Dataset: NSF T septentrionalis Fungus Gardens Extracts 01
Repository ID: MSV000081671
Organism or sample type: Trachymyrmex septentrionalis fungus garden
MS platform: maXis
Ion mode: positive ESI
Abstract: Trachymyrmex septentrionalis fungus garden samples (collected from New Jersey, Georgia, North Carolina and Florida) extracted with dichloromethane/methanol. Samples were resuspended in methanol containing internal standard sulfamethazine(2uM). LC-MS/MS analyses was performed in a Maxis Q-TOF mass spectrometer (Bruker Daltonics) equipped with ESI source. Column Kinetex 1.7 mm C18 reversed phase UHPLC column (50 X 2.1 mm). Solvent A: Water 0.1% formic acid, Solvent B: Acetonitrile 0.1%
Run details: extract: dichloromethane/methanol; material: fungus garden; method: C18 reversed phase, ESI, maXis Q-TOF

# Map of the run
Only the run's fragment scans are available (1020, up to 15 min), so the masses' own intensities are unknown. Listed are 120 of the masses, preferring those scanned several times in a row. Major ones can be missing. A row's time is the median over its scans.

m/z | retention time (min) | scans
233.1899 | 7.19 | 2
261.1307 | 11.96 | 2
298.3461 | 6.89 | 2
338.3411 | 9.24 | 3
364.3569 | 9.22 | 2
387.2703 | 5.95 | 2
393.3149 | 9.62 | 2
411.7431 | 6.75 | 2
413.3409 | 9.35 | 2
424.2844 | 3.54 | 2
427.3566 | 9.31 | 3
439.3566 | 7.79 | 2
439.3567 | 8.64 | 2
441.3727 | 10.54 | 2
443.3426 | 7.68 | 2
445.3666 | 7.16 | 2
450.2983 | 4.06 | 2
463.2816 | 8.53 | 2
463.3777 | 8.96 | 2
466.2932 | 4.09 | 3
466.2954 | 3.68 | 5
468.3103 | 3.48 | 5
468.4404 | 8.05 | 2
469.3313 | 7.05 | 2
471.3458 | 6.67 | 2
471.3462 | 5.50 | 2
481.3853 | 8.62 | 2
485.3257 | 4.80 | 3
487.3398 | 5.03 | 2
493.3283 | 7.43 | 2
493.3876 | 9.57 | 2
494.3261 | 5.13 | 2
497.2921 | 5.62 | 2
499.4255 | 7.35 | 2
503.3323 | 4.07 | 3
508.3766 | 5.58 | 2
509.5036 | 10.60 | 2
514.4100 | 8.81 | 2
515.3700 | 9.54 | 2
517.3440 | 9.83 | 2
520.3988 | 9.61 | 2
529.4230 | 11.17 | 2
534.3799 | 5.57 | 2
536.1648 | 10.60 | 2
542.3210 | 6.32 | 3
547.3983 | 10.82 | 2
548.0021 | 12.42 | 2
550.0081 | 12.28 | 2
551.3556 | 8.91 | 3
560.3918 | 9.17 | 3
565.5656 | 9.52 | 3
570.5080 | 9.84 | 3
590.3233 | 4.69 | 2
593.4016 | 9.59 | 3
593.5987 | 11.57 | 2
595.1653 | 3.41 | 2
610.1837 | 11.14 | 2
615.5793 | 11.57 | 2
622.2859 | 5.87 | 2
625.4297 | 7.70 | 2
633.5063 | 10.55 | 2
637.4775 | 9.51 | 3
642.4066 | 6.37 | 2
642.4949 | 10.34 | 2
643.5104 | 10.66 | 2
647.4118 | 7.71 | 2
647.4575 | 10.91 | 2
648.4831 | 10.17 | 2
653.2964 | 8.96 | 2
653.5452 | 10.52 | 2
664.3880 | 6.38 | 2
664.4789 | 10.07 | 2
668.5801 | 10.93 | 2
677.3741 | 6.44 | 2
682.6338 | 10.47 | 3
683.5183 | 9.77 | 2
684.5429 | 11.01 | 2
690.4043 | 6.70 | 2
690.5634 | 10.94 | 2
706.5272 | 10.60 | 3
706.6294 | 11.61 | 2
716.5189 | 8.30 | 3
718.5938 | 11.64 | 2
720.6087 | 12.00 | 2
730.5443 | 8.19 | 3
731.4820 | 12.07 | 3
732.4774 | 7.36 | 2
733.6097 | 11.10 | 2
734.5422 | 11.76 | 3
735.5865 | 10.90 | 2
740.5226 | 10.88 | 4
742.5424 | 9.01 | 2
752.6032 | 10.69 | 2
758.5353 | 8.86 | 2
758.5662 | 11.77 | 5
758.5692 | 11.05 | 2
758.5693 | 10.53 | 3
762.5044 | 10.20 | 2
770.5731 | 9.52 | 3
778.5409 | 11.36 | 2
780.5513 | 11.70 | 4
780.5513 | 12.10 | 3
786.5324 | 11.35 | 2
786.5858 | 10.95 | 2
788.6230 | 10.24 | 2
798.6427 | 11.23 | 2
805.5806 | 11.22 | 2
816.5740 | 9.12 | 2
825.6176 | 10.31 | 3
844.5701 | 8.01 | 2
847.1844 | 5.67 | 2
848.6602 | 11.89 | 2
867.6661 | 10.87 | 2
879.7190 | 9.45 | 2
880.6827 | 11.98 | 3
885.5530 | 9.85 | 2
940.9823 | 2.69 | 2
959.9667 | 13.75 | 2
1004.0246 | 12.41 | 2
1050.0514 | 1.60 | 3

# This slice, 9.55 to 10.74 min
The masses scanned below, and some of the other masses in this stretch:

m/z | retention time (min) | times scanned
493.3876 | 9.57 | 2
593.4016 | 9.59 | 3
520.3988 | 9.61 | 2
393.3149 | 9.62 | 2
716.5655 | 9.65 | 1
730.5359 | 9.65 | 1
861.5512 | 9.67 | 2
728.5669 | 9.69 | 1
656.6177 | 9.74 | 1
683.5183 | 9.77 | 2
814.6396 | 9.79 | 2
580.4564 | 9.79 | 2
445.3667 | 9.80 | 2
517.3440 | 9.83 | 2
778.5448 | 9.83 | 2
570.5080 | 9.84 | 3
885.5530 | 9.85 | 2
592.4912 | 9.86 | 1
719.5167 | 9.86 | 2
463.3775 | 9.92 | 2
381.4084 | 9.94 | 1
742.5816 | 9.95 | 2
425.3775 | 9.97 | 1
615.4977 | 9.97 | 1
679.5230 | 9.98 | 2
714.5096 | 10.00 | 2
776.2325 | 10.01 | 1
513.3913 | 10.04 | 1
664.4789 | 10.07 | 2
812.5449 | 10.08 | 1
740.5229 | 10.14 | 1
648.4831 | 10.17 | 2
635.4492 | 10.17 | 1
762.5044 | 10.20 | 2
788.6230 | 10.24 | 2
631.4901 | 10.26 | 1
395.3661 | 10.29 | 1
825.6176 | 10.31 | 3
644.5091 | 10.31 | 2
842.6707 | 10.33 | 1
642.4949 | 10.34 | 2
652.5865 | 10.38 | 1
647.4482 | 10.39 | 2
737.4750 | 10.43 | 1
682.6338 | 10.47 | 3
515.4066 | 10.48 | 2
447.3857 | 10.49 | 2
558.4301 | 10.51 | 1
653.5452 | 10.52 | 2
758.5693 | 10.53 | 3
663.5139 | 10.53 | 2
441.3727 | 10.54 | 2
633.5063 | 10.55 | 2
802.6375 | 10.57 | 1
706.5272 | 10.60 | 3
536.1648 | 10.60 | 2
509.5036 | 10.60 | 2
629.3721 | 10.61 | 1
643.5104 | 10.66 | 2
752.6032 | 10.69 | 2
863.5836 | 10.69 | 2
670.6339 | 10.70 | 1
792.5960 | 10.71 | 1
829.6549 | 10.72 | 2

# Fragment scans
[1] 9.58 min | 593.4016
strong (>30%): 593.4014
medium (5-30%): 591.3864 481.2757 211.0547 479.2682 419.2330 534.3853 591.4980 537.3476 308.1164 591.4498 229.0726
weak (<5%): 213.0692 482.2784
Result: Tentative composition C32H58NaO8+.

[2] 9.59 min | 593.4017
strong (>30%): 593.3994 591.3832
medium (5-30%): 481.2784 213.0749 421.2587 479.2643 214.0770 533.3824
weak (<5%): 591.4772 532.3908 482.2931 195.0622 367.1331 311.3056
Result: Tentative composition C32H58NaO8+. A better scan would help confirm this.

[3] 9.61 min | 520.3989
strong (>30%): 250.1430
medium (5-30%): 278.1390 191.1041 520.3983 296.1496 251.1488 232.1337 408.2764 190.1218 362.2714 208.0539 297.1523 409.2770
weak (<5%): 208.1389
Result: Tentative composition C31H54NO5+. A better scan would help confirm this.
Peaks: 190.1218 = C12H16NO+; 232.1337 = C14H18NO2+; 250.1430 = C14H20NO3+; 278.1390 = C15H20NO4+; 296.1496 = C15H22NO5+; 520.3983 = C31H54NO5+ precursor

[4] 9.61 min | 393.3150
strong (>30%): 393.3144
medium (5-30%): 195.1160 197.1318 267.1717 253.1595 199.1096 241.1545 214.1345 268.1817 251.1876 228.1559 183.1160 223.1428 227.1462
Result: Tentative composition C28H41O+.

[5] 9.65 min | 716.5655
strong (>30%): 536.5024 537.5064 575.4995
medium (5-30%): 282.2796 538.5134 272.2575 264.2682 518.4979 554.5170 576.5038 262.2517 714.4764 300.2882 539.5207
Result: Ion C40H78NO9+, likely [M+H]+ of C40H77NO9; structure open. Likely class: Sphingolipids.
Peaks: 262.2517 = C18H32N+; 264.2682 = C18H34N+; 272.2575 = C16H34NO2+; 282.2796 = C18H36NO+; 300.2882 = C18H38NO2+; 536.5024 = C34H66NO3+; 539.5207 = C38H67O+

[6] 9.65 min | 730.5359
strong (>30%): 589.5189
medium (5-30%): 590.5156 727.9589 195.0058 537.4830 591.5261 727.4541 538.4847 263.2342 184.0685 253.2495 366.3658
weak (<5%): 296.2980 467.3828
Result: Composition C40H77NO8P+; not identified further.
Peaks: 195.0058 = C5H8O6P+; 538.4847 = C33H64NO4+; 589.5189 = C38H69O4+; 590.5156 = C37H68NO4+

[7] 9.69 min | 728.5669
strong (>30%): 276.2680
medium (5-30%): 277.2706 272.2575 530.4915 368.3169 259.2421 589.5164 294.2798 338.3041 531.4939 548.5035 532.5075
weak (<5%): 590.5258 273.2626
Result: [M+H]+ of HexCer 35:2;O3, C41H77NO9.
Peaks: 259.2421 = C19H31+; 272.2575 = C16H34NO2+; 276.2680 = C19H34N+; 294.2798 = C19H36NO+; 338.3041 = C21H40NO2+; 368.3169 = C22H42NO3+; 530.4915 = C35H64NO2+; 532.5075 = C35H66NO2+; 548.5035 = C35H66NO3+; 589.5164 = C38H69O4+

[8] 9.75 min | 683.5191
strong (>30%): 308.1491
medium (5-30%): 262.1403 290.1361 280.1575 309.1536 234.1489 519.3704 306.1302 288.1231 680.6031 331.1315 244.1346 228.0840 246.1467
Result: Tentative composition C38H71N2O8+. Another ion of the same compound would help confirm this.
Peaks: 234.1489 = C14H20NO2+; 280.1575 = C18H20N2O+•; 288.1231 = C16H18NO4+; 308.1491 = C16H22NO5+

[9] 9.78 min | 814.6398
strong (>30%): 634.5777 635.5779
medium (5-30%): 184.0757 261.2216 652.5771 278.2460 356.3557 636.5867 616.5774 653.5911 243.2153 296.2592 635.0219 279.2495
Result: Ion C46H88NO10+, likely [M+H]+ of C46H87NO10; structure open. Likely class: Sphingolipids.
Peaks: 184.0757 = C12H10NO+; 261.2216 = C18H29O+; 296.2592 = C18H34NO2+; 634.5777 = C40H76NO4+; 635.5779 = C44H75O2+; 652.5771 = C44H76O3+•

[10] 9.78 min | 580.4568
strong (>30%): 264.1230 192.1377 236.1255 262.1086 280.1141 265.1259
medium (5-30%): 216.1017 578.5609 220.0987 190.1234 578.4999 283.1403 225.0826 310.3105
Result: Tentative composition C34H62NO6+. Another ion of the same compound would help confirm this.

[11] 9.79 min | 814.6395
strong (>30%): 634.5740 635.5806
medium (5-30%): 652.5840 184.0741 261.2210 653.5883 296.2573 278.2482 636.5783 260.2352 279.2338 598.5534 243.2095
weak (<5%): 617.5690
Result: Ion C46H88NO10+, likely [M+H]+ of C46H87NO10; structure open. Likely class: Sphingolipids.
Peaks: 243.2095 = C18H27+; 261.2210 = C18H29O+; 278.2482 = C18H32NO+; 296.2573 = C18H34NO2+; 617.5690 = C37H77O6+; 634.5740 = C40H76NO4+; 652.5840 = C40H78NO5+; 653.5883 = C44H77O3+

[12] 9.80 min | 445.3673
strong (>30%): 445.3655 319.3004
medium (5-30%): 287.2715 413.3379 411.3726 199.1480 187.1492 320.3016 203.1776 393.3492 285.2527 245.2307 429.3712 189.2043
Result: Tentative composition C29H49O3+.

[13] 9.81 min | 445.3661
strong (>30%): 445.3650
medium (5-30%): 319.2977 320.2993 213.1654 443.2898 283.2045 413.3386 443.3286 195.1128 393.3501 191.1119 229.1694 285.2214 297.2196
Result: Tentative composition C29H49O3+. A better scan would help confirm this.

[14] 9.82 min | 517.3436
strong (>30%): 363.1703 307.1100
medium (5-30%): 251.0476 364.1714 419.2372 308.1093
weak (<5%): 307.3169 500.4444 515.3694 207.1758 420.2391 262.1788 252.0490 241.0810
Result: Ion C31H50O4P+, likely [M+H]+ of C31H49O4P; structure open. Likely class: Organic phosphoric acids and derivatives.
Peaks: 251.0476 = C12H12O4P+; 307.1100 = C16H20O4P+; 363.1703 = C20H28O4P+
Chance of each structure for C31H49O4P [M+H]+: CC(C)OP(=O)(Oc1ccc(C(C)(C)C)cc1C(C)(C)C)Oc1ccc(C(C)(C)C)cc1C(C)(C)C (in silico): 14%; CCCOP(=O)(Oc1ccc(C(C)(C)C)cc1C(C)(C)C)Oc1ccc(C(C)(C)C)cc1C(C)(C)C (in silico): 6%; other: 80%

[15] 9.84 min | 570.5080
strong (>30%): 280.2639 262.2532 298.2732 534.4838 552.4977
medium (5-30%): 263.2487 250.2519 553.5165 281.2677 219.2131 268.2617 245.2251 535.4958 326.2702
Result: Ion C34H68NO5+, likely [M+H]+ of C34H67NO5; structure open.
Peaks: 245.2251 = C18H29+; 250.2519 = C17H32N+; 262.2532 = C18H32N+; 280.2639 = C18H34NO+; 298.2732 = C18H36NO2+; 326.2702 = C19H36NO3+; 552.4977 = C34H66NO4+

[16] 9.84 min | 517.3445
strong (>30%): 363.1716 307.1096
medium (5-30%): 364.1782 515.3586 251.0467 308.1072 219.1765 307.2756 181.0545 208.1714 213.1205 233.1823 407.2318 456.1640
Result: Ion C31H50O4P+, likely [M+H]+ of C31H49O4P; structure open. Likely class: Organic phosphoric acids and derivatives. A better scan would help confirm this.
Peaks: 251.0467 = C12H12O4P+; 307.1096 = C16H20O4P+; 363.1716 = C20H28O4P+; 364.1782 = C20H29O4P+•
Chance of each structure for C31H49O4P [M+H]+: CC(C)OP(=O)(Oc1ccc(C(C)(C)C)cc1C(C)(C)C)Oc1ccc(C(C)(C)C)cc1C(C)(C)C (in silico): 13%; CCCOP(=O)(Oc1ccc(C(C)(C)C)cc1C(C)(C)C)Oc1ccc(C(C)(C)C)cc1C(C)(C)C (in silico): 6%; other: 81%

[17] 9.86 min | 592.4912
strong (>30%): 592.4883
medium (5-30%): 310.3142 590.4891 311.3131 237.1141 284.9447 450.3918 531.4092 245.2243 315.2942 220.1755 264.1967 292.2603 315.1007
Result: Appears at about the same time as scan 15, and the two masses fit one molecule, C34H67NO5, as [M+H]+ there and [M+Na]+ here. The ion is then C34H67NNaO5+.

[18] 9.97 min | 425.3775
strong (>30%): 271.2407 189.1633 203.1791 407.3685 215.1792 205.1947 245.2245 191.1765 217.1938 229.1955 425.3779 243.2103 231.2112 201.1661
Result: Composition C30H49O+; not identified further.
Peaks: 189.1633 = C14H21+; 203.1791 = C15H23+; 205.1947 = C15H25+; 215.1792 = C16H23+; 229.1955 = C17H25+; 231.2112 = C17H27+; 243.2103 = C18H27+; 271.2407 = C20H31+; 407.3685 = C30H47+; 425.3779 = C30H49O+ precursor

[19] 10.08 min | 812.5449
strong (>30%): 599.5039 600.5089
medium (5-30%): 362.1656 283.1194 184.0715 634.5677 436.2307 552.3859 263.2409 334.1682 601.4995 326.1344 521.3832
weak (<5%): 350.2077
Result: A weak lead: PS 38:4, C44H78NO10P, [M+H]+. A better scan would help confirm this.
Peaks: 283.1194 = C17H17NO3+•; 350.2077 = C16H33NO5P+; 521.3832 = C31H53O6+; 599.5039 = C39H67O4+; 600.5089 = C35H71NO4P+; 601.4995 = C42H65O2+

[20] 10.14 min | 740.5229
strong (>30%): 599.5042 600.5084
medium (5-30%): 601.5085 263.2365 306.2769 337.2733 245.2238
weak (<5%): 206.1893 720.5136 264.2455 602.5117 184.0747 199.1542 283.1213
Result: PE 36:4, C41H74NO8P, [M+H]+; phosphatidylethanolamine by its class-specific fragments.
Peaks: 263.2365 = C18H31O+; 337.2733 = C21H37O3+; 599.5042 = C39H67O4+

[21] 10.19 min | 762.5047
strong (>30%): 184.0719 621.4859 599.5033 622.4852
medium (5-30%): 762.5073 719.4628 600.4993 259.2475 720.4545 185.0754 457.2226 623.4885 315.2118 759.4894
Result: Elutes with scan 20, and the two masses fit one molecule, C41H74NO8P, as [M+H]+ there and [M+Na]+ here. The ion is then C41H74NNaO8P+.
Peaks: 315.2118 = C24H27+; 457.2226 = C22H36NO7P+•; 600.4993 = C38H66NO4+; 719.4628 = C39H69NaO8P+; 720.4545 = C38H68NNaO8P+; 762.5073 = C41H74NNaO8P+ precursor

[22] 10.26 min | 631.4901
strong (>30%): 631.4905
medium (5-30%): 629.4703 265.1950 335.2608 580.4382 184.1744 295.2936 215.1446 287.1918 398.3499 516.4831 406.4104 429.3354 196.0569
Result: Tentative composition C37H68NaO6+. Another ion of the same compound would help confirm this.

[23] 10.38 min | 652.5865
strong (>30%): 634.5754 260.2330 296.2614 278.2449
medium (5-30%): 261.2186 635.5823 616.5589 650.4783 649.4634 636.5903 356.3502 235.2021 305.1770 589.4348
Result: A weak lead: Cer 40:2;O4, C40H77NO5, [M+H]+.

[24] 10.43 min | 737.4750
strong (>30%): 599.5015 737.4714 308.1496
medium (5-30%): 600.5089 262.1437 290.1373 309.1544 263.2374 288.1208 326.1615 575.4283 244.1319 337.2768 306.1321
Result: Tentative composition C46H66NaO6+. Another ion of the same compound would help confirm this. Much of the strong signal is not assigned to this ion.

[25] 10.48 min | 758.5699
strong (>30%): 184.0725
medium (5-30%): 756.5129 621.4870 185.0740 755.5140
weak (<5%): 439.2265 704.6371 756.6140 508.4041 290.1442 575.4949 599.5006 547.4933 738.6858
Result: [M+H]+ of PC 34:2, C42H80NO8P (rule-based lipid annotation). Only the total of carbons and double bonds is known.
Peaks: 184.0725 = C5H15NO4P+

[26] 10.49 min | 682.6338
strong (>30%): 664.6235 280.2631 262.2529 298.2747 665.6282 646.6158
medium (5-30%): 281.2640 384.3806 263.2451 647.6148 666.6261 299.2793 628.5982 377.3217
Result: Ion C42H84NO5+, likely [M+H]+ of C42H83NO5; structure open. Likely class: Sphingolipids.
Peaks: 262.2529 = C18H32N+; 280.2631 = C18H34NO+; 298.2747 = C18H36NO2+; 646.6158 = C42H80NO3+; 664.6235 = C42H82NO4+

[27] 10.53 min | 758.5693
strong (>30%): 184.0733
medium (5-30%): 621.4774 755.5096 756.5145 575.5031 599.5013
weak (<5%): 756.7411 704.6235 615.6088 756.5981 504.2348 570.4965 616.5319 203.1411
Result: [M+H]+ of PC 34:2, C42H80NO8P (rule-based lipid annotation). Sum composition; the individual chains are not resolved.
Peaks: 184.0733 = C5H15NO4P+; 575.5031 = C37H67O4+; 599.5013 = C39H67O4+

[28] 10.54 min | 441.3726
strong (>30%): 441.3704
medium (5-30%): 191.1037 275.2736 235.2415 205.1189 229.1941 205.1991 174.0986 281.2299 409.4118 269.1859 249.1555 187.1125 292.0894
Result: Tentative composition C30H49O2+.

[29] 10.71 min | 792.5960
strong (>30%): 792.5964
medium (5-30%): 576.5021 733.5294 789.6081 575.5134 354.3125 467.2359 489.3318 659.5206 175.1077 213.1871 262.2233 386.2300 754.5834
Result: Tentative composition C44H83NNaO9+. Another ion of the same compound would help confirm this.

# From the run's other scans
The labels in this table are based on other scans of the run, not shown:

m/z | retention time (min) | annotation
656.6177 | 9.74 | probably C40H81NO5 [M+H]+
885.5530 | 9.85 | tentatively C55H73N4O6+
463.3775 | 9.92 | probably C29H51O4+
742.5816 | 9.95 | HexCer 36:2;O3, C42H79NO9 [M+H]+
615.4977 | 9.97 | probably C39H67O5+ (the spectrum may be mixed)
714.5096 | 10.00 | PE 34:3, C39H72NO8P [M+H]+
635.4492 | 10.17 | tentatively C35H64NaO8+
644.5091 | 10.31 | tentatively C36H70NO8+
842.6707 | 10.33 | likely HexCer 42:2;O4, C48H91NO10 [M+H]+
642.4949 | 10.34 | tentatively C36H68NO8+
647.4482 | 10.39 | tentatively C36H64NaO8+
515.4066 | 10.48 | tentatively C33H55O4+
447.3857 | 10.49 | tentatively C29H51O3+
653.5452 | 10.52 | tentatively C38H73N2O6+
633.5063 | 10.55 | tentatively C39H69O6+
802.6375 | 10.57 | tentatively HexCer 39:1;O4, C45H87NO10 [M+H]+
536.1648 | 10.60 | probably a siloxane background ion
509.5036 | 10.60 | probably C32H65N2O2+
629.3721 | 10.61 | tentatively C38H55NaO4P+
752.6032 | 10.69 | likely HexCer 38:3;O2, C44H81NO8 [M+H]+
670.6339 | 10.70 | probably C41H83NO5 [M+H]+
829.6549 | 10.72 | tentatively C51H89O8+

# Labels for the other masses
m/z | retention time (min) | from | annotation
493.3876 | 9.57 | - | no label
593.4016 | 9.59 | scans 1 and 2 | tentatively C32H58NaO8+
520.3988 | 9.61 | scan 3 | tentatively C31H54NO5+
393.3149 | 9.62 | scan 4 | tentatively C28H41O+
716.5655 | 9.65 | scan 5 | probably C40H77NO9 [M+H]+
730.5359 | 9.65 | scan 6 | C40H77NO8P+
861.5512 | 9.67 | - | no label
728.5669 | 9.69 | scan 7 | HexCer 35:2;O3, C41H77NO9 [M+H]+
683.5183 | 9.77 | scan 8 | tentatively C38H71N2O8+
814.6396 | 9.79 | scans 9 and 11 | probably C46H87NO10 [M+H]+
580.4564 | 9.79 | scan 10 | tentatively C34H62NO6+
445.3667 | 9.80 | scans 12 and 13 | tentatively C29H49O3+
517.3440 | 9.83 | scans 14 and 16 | probably C31H49O4P [M+H]+
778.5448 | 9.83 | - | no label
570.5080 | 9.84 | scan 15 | probably C34H67NO5 [M+H]+
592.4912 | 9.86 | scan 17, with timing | probably [M+Na]+ of the molecule that gives 570.5080 (C34H67NO5)
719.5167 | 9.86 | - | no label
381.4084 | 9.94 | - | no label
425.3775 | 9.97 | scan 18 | C30H49O+
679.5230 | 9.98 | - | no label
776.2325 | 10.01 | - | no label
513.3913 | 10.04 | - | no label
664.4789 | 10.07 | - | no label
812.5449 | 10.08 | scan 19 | tentatively PS 38:4, C44H78NO10P [M+H]+
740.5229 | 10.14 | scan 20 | PE 36:4, C41H74NO8P [M+H]+
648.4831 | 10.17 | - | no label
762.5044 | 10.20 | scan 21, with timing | probably [M+Na]+ of the molecule that gives 740.5229 (PE 36:4)
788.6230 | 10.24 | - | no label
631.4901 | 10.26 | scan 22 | tentatively C37H68NaO6+
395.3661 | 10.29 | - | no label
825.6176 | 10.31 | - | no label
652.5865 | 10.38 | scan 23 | tentatively Cer 40:2;O4, C40H77NO5 [M+H]+
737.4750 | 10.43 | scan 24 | tentatively C46H66NaO6+ (the spectrum may be mixed)
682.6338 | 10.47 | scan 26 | probably C42H83NO5 [M+H]+
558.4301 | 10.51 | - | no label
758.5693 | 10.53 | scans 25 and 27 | PC 34:2, C42H80NO8P [M+H]+
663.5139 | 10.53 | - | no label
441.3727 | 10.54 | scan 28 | tentatively C30H49O2+
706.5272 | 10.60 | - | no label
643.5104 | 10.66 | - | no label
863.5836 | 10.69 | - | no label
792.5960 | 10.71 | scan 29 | tentatively C44H83NNaO9+

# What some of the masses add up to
- At 9.84 min, 2 masses probably come from one molecule, C34H67NO5: 570.5080 [M+H]+ and 592.4912 [M+Na]+.
- At 10.14 min, 2 masses probably come from one molecule, PE 36:4 (C41H74NO8P): 740.5229 [M+H]+ and 762.5044 [M+Na]+.